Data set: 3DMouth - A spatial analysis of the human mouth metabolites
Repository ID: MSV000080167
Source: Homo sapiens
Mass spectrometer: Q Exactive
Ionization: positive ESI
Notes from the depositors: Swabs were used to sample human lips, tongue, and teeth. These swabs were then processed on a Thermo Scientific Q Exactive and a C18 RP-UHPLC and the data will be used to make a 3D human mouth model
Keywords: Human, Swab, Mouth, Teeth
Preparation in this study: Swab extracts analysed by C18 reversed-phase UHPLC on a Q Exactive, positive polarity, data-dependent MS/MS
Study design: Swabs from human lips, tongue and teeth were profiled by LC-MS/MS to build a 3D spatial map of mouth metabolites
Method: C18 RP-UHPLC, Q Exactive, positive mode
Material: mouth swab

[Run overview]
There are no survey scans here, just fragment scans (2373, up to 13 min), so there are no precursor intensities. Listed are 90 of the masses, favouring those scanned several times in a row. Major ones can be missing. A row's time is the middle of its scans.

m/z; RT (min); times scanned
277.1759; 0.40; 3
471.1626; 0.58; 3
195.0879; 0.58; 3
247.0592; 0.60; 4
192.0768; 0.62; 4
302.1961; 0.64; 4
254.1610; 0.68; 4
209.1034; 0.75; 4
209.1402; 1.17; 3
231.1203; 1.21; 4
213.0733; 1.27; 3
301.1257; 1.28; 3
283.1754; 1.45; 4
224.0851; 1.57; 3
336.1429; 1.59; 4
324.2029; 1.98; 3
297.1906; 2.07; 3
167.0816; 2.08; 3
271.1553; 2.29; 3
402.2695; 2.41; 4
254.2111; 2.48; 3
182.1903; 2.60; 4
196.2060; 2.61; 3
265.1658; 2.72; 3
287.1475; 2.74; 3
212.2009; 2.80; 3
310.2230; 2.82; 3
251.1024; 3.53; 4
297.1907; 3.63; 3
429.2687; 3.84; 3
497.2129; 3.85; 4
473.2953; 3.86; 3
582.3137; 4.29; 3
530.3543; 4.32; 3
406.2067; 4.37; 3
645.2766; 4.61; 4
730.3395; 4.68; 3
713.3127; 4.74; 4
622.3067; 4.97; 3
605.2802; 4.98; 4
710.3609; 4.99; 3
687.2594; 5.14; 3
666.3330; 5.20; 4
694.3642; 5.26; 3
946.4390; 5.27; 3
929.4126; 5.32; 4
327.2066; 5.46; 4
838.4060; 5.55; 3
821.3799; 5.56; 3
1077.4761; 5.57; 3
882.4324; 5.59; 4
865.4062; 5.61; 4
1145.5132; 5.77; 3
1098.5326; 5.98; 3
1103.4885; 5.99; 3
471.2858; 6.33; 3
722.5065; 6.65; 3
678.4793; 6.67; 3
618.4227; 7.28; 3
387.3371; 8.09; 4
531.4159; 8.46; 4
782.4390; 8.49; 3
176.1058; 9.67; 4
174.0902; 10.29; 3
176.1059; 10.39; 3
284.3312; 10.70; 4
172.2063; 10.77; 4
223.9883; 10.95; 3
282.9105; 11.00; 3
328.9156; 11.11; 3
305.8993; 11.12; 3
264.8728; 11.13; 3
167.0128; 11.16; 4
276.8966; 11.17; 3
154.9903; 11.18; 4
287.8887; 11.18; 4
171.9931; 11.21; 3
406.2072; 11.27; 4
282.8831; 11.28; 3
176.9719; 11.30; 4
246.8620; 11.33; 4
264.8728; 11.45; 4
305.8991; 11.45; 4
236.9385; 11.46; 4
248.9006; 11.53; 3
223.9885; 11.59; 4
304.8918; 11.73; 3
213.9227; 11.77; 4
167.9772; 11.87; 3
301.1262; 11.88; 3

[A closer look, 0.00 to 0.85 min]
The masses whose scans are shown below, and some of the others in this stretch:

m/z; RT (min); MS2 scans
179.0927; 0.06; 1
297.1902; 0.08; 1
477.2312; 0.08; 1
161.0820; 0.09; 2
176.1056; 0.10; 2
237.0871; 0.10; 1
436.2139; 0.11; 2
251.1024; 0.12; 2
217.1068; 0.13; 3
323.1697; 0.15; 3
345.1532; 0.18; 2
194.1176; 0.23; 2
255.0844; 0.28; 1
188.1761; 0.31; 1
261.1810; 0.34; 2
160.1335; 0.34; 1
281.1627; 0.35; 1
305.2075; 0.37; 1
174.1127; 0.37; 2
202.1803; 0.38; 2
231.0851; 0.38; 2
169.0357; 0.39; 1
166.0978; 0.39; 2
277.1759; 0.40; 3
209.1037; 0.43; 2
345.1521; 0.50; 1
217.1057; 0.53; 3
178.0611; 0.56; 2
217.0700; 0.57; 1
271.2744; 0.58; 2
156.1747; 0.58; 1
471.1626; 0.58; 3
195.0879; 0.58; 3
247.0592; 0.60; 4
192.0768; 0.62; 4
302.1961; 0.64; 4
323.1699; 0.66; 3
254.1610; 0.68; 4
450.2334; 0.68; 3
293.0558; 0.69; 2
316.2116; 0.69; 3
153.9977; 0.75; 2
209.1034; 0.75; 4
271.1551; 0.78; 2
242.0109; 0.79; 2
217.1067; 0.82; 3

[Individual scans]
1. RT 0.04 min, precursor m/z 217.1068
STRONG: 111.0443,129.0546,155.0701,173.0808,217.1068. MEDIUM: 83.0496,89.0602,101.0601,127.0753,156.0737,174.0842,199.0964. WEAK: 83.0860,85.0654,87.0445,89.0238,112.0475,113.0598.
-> The ion is C10H17O5+. (p = 0.99).
Peak assignments:
217.1068: C10H17O5+ precursor
199.0964: C10H15O4+ (loss of H2O)
129.0546: C6H9O3+ (loss of C4H8O2)
127.0753: C7H11O2+ (loss of C3H6O3)
111.0443: C6H7O2+
101.0601: C5H9O2+
89.0602: C4H9O2+
87.0445: C4H7O2+
83.0496: C5H7O+

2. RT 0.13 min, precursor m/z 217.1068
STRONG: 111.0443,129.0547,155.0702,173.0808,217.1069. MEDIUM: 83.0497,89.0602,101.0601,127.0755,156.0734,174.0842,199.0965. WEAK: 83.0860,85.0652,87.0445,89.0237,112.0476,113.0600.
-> The ion is C10H17O5+. (p = 0.99).
Peak assignments:
217.1069: C10H17O5+ precursor
199.0965: C10H15O4+ (loss of H2O)
129.0547: C6H9O3+ (loss of C4H8O2)
127.0755: C7H11O2+ (loss of C3H6O3)
111.0443: C6H7O2+
101.0601: C5H9O2+
89.0602: C4H9O2+
83.0497: C5H7O+

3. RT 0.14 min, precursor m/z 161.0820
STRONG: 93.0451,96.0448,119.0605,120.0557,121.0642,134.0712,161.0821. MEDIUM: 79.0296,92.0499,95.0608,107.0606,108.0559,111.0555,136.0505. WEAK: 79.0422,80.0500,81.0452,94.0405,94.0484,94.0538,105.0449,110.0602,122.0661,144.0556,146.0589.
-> The ion is C8H9N4+. (p = 1.00).
Peak assignments:
161.0821: C8H9N4+ precursor
134.0712: C7H8N3+ (loss of HCN)
120.0557: C6H6N3+ (loss of C2H3N)
119.0605: C7H7N2+ (loss of CH2N2)
108.0559: C5H6N3+ (loss of C3H3N)
107.0606: C6H7N2+ (loss of C2H2N2)
95.0608: C5H7N2+ (loss of C3H2N2)
94.0405: C4H4N3+ (loss of C4H5N)
93.0451: C5H5N2+ (loss of C3H4N2)
92.0499: C6H6N+ (loss of C2H3N3)
79.0296: C4H3N2+ (loss of C4H6N2)

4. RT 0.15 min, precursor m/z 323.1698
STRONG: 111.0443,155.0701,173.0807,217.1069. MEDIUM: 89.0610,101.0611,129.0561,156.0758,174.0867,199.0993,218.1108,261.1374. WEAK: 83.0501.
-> The ion is C14H27O8+. (p = 0.98). Likely class: Fatty Acyls.
Peak assignments:
217.1069: C10H17O5+
129.0561: C6H9O3+
111.0443: C6H7O2+
101.0611: C5H9O2+
89.0610: C4H9O2+

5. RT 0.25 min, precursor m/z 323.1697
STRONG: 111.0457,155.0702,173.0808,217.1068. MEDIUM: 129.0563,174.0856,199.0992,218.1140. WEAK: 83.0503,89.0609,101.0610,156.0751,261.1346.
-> The ion is C14H27O8+. (p = 0.98). Likely class: Fatty Acyls.
Peak assignments:
261.1346: C12H21O6+ (loss of C2H6O2)
217.1068: C10H17O5+
129.0563: C6H9O3+
111.0457: C6H7O2+

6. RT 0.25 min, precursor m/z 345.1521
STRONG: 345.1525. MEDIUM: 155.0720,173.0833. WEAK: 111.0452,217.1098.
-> The ion is C14H26NaO8+. (p = 0.96). Likely class: Fatty Acyls. This ion alone may not settle the call.
Peak assignments:
345.1525: C14H26NaO8+ precursor
217.1098: C10H17O5+
111.0452: C6H7O2+

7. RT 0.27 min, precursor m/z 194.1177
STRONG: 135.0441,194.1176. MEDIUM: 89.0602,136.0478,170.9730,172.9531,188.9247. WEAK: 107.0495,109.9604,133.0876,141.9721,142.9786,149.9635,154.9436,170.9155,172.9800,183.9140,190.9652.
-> The ion is C11H16NO2+. (p = 0.99).
Peak assignments:
194.1176: C11H16NO2+ precursor
135.0441: C8H7O2+ (loss of C3H9N)
107.0495: C7H7O+ (loss of C4H9NO)

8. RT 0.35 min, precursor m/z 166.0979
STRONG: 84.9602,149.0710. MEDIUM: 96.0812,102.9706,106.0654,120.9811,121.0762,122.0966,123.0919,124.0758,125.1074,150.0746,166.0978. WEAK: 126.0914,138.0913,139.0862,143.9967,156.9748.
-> C8H12N3O+; most likely C8H11N3O as [M+H]+. No structure assigned. (p = 0.97).
Peak assignments:
166.0978: C8H12N3O+ precursor
149.0710: C8H9N2O+ (loss of NH3)
124.0758: C7H10NO+ (loss of CH2N2)
123.0919: C7H11N2+ (loss of HNCO)
121.0762: C7H9N2+ (loss of CH3NO)
106.0654: C7H8N+ (loss of CH4N2O)
96.0812: C6H10N+ (loss of C2H2N2O)
Candidates for C8H11N3O [M+H]+, with the chance of each:
(3-amino-4-methylphenyl)urea, Cc1ccc(NC(N)=O)cc1N, p=17%
(5-amino-2-methylphenyl)urea, Cc1ccc(N)cc1NC(N)=O, p=3%
something else, p=80%

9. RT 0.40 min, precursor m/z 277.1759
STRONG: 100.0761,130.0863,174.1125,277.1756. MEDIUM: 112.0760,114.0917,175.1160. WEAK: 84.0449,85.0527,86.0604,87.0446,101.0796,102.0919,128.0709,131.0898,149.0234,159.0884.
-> C12H25N2O5+; most likely C12H24N2O5 as [M+H]+. No structure assigned. (p = 0.92). Likely class: Oxazinanes.
Peak assignments:
277.1756: C12H25N2O5+ precursor
174.1125: C8H16NO3+
149.0234: C8H5O3+
130.0863: C6H12NO2+
128.0709: C6H10NO2+
114.0917: C6H12NO+
112.0760: C6H10NO+
100.0761: C5H10NO+
Candidates for C12H24N2O5 [M+H]+, with the chance of each:
[O-][N+]1(CCOCC[N+]2([O-])CCOCC2)CCOCC1 (in silico), p=15%
4-[2-(2-morpholin-4-yloxyethoxy)ethoxy]morpholine, C(CON1CCOCC1)OCCON1CCOCC1, p=4%
something else, p=81%

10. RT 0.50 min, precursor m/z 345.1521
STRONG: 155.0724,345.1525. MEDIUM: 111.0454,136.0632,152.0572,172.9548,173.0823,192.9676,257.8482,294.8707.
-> C14H26NaO8+; most likely C14H26O8 as [M+Na]+. No structure assigned. (p = 0.92). Likely class: Fatty Acyls. This ion alone may not settle the call.
Peak assignments:
345.1525: C14H26NaO8+ precursor
111.0454: C6H7O2+

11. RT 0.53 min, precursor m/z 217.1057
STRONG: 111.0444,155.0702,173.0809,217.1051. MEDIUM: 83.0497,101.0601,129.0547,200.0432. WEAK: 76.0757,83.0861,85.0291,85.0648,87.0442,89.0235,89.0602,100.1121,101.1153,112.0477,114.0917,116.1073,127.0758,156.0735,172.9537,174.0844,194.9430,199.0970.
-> The ion is C10H17O5+. (p = 0.99).
Peak assignments:
217.1051: C10H17O5+ precursor
199.0970: C10H15O4+ (loss of H2O)
129.0547: C6H9O3+ (loss of C4H8O2)
127.0758: C7H11O2+ (loss of C3H6O3)
111.0444: C6H7O2+
101.0601: C5H9O2+
89.0602: C4H9O2+
83.0497: C5H7O+

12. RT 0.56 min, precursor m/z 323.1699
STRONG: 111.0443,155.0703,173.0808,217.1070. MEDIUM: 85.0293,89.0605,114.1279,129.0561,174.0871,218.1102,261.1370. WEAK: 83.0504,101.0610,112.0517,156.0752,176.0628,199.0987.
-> The ion is C14H27O8+. (p = 0.98). Likely class: Fatty Acyls.
Peak assignments:
261.1370: C12H21O6+ (loss of C2H6O2)
217.1070: C10H17O5+
129.0561: C6H9O3+
111.0443: C6H7O2+
89.0605: C4H9O2+
85.0293: C4H5O2+

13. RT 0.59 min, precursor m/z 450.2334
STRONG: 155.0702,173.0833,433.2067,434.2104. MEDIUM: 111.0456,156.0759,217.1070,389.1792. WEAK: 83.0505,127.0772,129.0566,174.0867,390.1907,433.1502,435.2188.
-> The ion is C20H36NO10+. (p = 0.99). Likely class: Carboxylic acids and derivatives.
Peak assignments:
433.2067: C20H33O10+ (loss of NH3)
389.1792: C18H29O9+ (loss of C2H7NO)
217.1070: C10H17O5+
111.0456: C6H7O2+
83.0505: C5H7O+

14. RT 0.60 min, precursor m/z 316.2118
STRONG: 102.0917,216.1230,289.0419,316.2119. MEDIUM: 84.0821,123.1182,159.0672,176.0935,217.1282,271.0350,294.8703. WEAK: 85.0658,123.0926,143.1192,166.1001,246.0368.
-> C16H30NO5+; most likely C16H29NO5 as [M+H]+. No structure assigned. (p = 0.96).
Peak assignments:
316.2119: C16H30NO5+ precursor
216.1230: C10H18NO4+
176.0935: C7H14NO4+
159.0672: C7H11O4+
123.1182: C9H15+
102.0917: C5H12NO+
85.0658: C5H9O+
84.0821: C5H10N+
Candidates for C16H29NO5 [M+H]+, with the chance of each:
COC(=O)CCC(=O)OCCN1C(C)(C)CC(O)CC1(C)C, p=37%
C=C(CC(=O)OC)OOCCN1C(C)(C)CC(O)CC1(C)C, p=4%
CC1(C)CC(O)CC(C)(C)N1CCOC(=O)CCCC(=O)O (in silico), p=3%
something else, p=56%

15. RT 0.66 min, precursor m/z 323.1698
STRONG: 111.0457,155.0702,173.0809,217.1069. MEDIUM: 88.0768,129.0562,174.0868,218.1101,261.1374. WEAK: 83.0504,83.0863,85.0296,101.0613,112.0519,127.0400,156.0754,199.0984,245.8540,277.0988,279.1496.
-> The ion is C14H27O8+. (p = 0.98). Likely class: Fatty Acyls.
Peak assignments:
217.1069: C10H17O5+
129.0562: C6H9O3+
111.0457: C6H7O2+
85.0296: C4H5O2+

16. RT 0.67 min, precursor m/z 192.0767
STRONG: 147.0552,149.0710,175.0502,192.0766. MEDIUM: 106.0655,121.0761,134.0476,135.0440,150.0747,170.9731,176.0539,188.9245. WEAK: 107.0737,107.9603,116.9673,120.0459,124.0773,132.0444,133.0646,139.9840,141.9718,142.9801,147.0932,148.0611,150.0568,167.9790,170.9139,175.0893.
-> The ion is C9H10N3O2+. (p = 1.00).
Peak assignments:
192.0766: C9H10N3O2+ precursor
175.0502: C9H7N2O2+ (loss of NH3)
149.0710: C8H9N2O+ (loss of HNCO)
147.0552: C8H7N2O+ (loss of CH3NO)
135.0440: C8H7O2+ (loss of CH3N3)
132.0444: C8H6NO+ (loss of CH4N2O)
121.0761: C7H9N2+ (loss of C2HNO2)
106.0655: C7H8N+ (loss of C2H2N2O2)

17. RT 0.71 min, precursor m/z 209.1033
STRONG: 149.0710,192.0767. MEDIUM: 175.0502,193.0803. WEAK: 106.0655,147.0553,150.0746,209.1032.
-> The ion is C9H13N4O2+. (p = 1.00).
Peak assignments:
209.1032: C9H13N4O2+ precursor
192.0767: C9H10N3O2+ (loss of NH3)
149.0710: C8H9N2O+ (loss of CH4N2O)
Candidates, with the chance of each:
[3-(carbamoylamino)-4-methylphenyl]urea, Cc1ccc(NC(N)=O)cc1NC(N)=O as [M+H]+, p=19%
[3-(carbamoylamino)-2-methylphenyl]urea, Cc1c(NC(N)=O)cccc1NC(N)=O as [M+H]+, p=6%
(3-isocyanato-4-methylphenyl)urea, Cc1ccc(NC(N)=O)cc1N=C=O as [M+NH4]+, p=5%
something else, p=70%

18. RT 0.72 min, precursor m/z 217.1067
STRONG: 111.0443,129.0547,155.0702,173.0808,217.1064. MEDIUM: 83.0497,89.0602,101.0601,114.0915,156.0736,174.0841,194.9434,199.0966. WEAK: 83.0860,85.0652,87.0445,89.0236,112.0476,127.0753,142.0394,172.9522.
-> The ion is C10H17O5+. (p = 0.99).
Peak assignments:
217.1064: C10H17O5+ precursor
199.0966: C10H15O4+ (loss of H2O)
129.0547: C6H9O3+ (loss of C4H8O2)
127.0753: C7H11O2+ (loss of C3H6O3)
111.0443: C6H7O2+
101.0601: C5H9O2+
89.0602: C4H9O2+
83.0497: C5H7O+

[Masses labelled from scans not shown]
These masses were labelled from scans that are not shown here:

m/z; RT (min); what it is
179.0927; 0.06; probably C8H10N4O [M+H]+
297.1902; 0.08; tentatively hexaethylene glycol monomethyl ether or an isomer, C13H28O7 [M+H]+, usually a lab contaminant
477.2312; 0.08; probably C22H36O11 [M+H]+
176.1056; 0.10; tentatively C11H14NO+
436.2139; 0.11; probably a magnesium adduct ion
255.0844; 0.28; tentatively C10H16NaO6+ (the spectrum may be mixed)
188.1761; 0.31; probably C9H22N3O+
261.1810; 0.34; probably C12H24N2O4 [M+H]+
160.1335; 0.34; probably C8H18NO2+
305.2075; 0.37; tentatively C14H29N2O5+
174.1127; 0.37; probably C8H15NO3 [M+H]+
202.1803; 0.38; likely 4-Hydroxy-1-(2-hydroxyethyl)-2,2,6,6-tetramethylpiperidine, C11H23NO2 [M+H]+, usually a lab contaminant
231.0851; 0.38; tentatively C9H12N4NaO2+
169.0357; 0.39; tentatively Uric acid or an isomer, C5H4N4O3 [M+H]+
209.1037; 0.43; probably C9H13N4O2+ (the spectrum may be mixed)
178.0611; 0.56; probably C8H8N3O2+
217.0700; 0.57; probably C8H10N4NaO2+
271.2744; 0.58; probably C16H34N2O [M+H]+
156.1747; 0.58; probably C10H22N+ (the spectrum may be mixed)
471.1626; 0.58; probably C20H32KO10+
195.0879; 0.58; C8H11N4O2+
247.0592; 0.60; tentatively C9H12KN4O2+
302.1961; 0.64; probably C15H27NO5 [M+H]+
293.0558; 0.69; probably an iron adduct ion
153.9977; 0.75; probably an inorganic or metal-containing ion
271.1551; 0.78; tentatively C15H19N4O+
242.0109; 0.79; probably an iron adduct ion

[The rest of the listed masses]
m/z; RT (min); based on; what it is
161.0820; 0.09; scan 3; C8H9N4+
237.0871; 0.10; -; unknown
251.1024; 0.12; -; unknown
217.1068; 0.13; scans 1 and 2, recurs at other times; C10H17O5+ (perhaps background, or a peak's tail)
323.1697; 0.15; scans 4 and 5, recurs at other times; C14H27O8+ (perhaps background, or a peak's tail)
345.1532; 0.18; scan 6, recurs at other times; probably C14H26NaO8+ (perhaps background, or a peak's tail)
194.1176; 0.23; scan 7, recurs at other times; C11H16NO2+ (perhaps background, or a peak's tail)
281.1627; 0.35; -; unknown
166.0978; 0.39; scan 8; probably C8H11N3O [M+H]+
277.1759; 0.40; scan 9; probably C12H24N2O5 [M+H]+
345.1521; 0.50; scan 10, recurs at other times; probably C14H26O8 [M+Na]+ (perhaps background, or a peak's tail)
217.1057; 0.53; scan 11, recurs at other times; C10H17O5+ (perhaps background, or a peak's tail)
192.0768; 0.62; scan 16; C9H10N3O2+
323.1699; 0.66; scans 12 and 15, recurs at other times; C14H27O8+ (perhaps background, or a peak's tail)
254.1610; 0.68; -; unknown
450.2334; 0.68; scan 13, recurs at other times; C20H36NO10+ (perhaps background, or a peak's tail)
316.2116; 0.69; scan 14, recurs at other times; probably C16H29NO5 [M+H]+ (perhaps background, or a peak's tail)
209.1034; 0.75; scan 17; C9H13N4O2+
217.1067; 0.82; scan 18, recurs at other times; C10H17O5+ (perhaps background, or a peak's tail)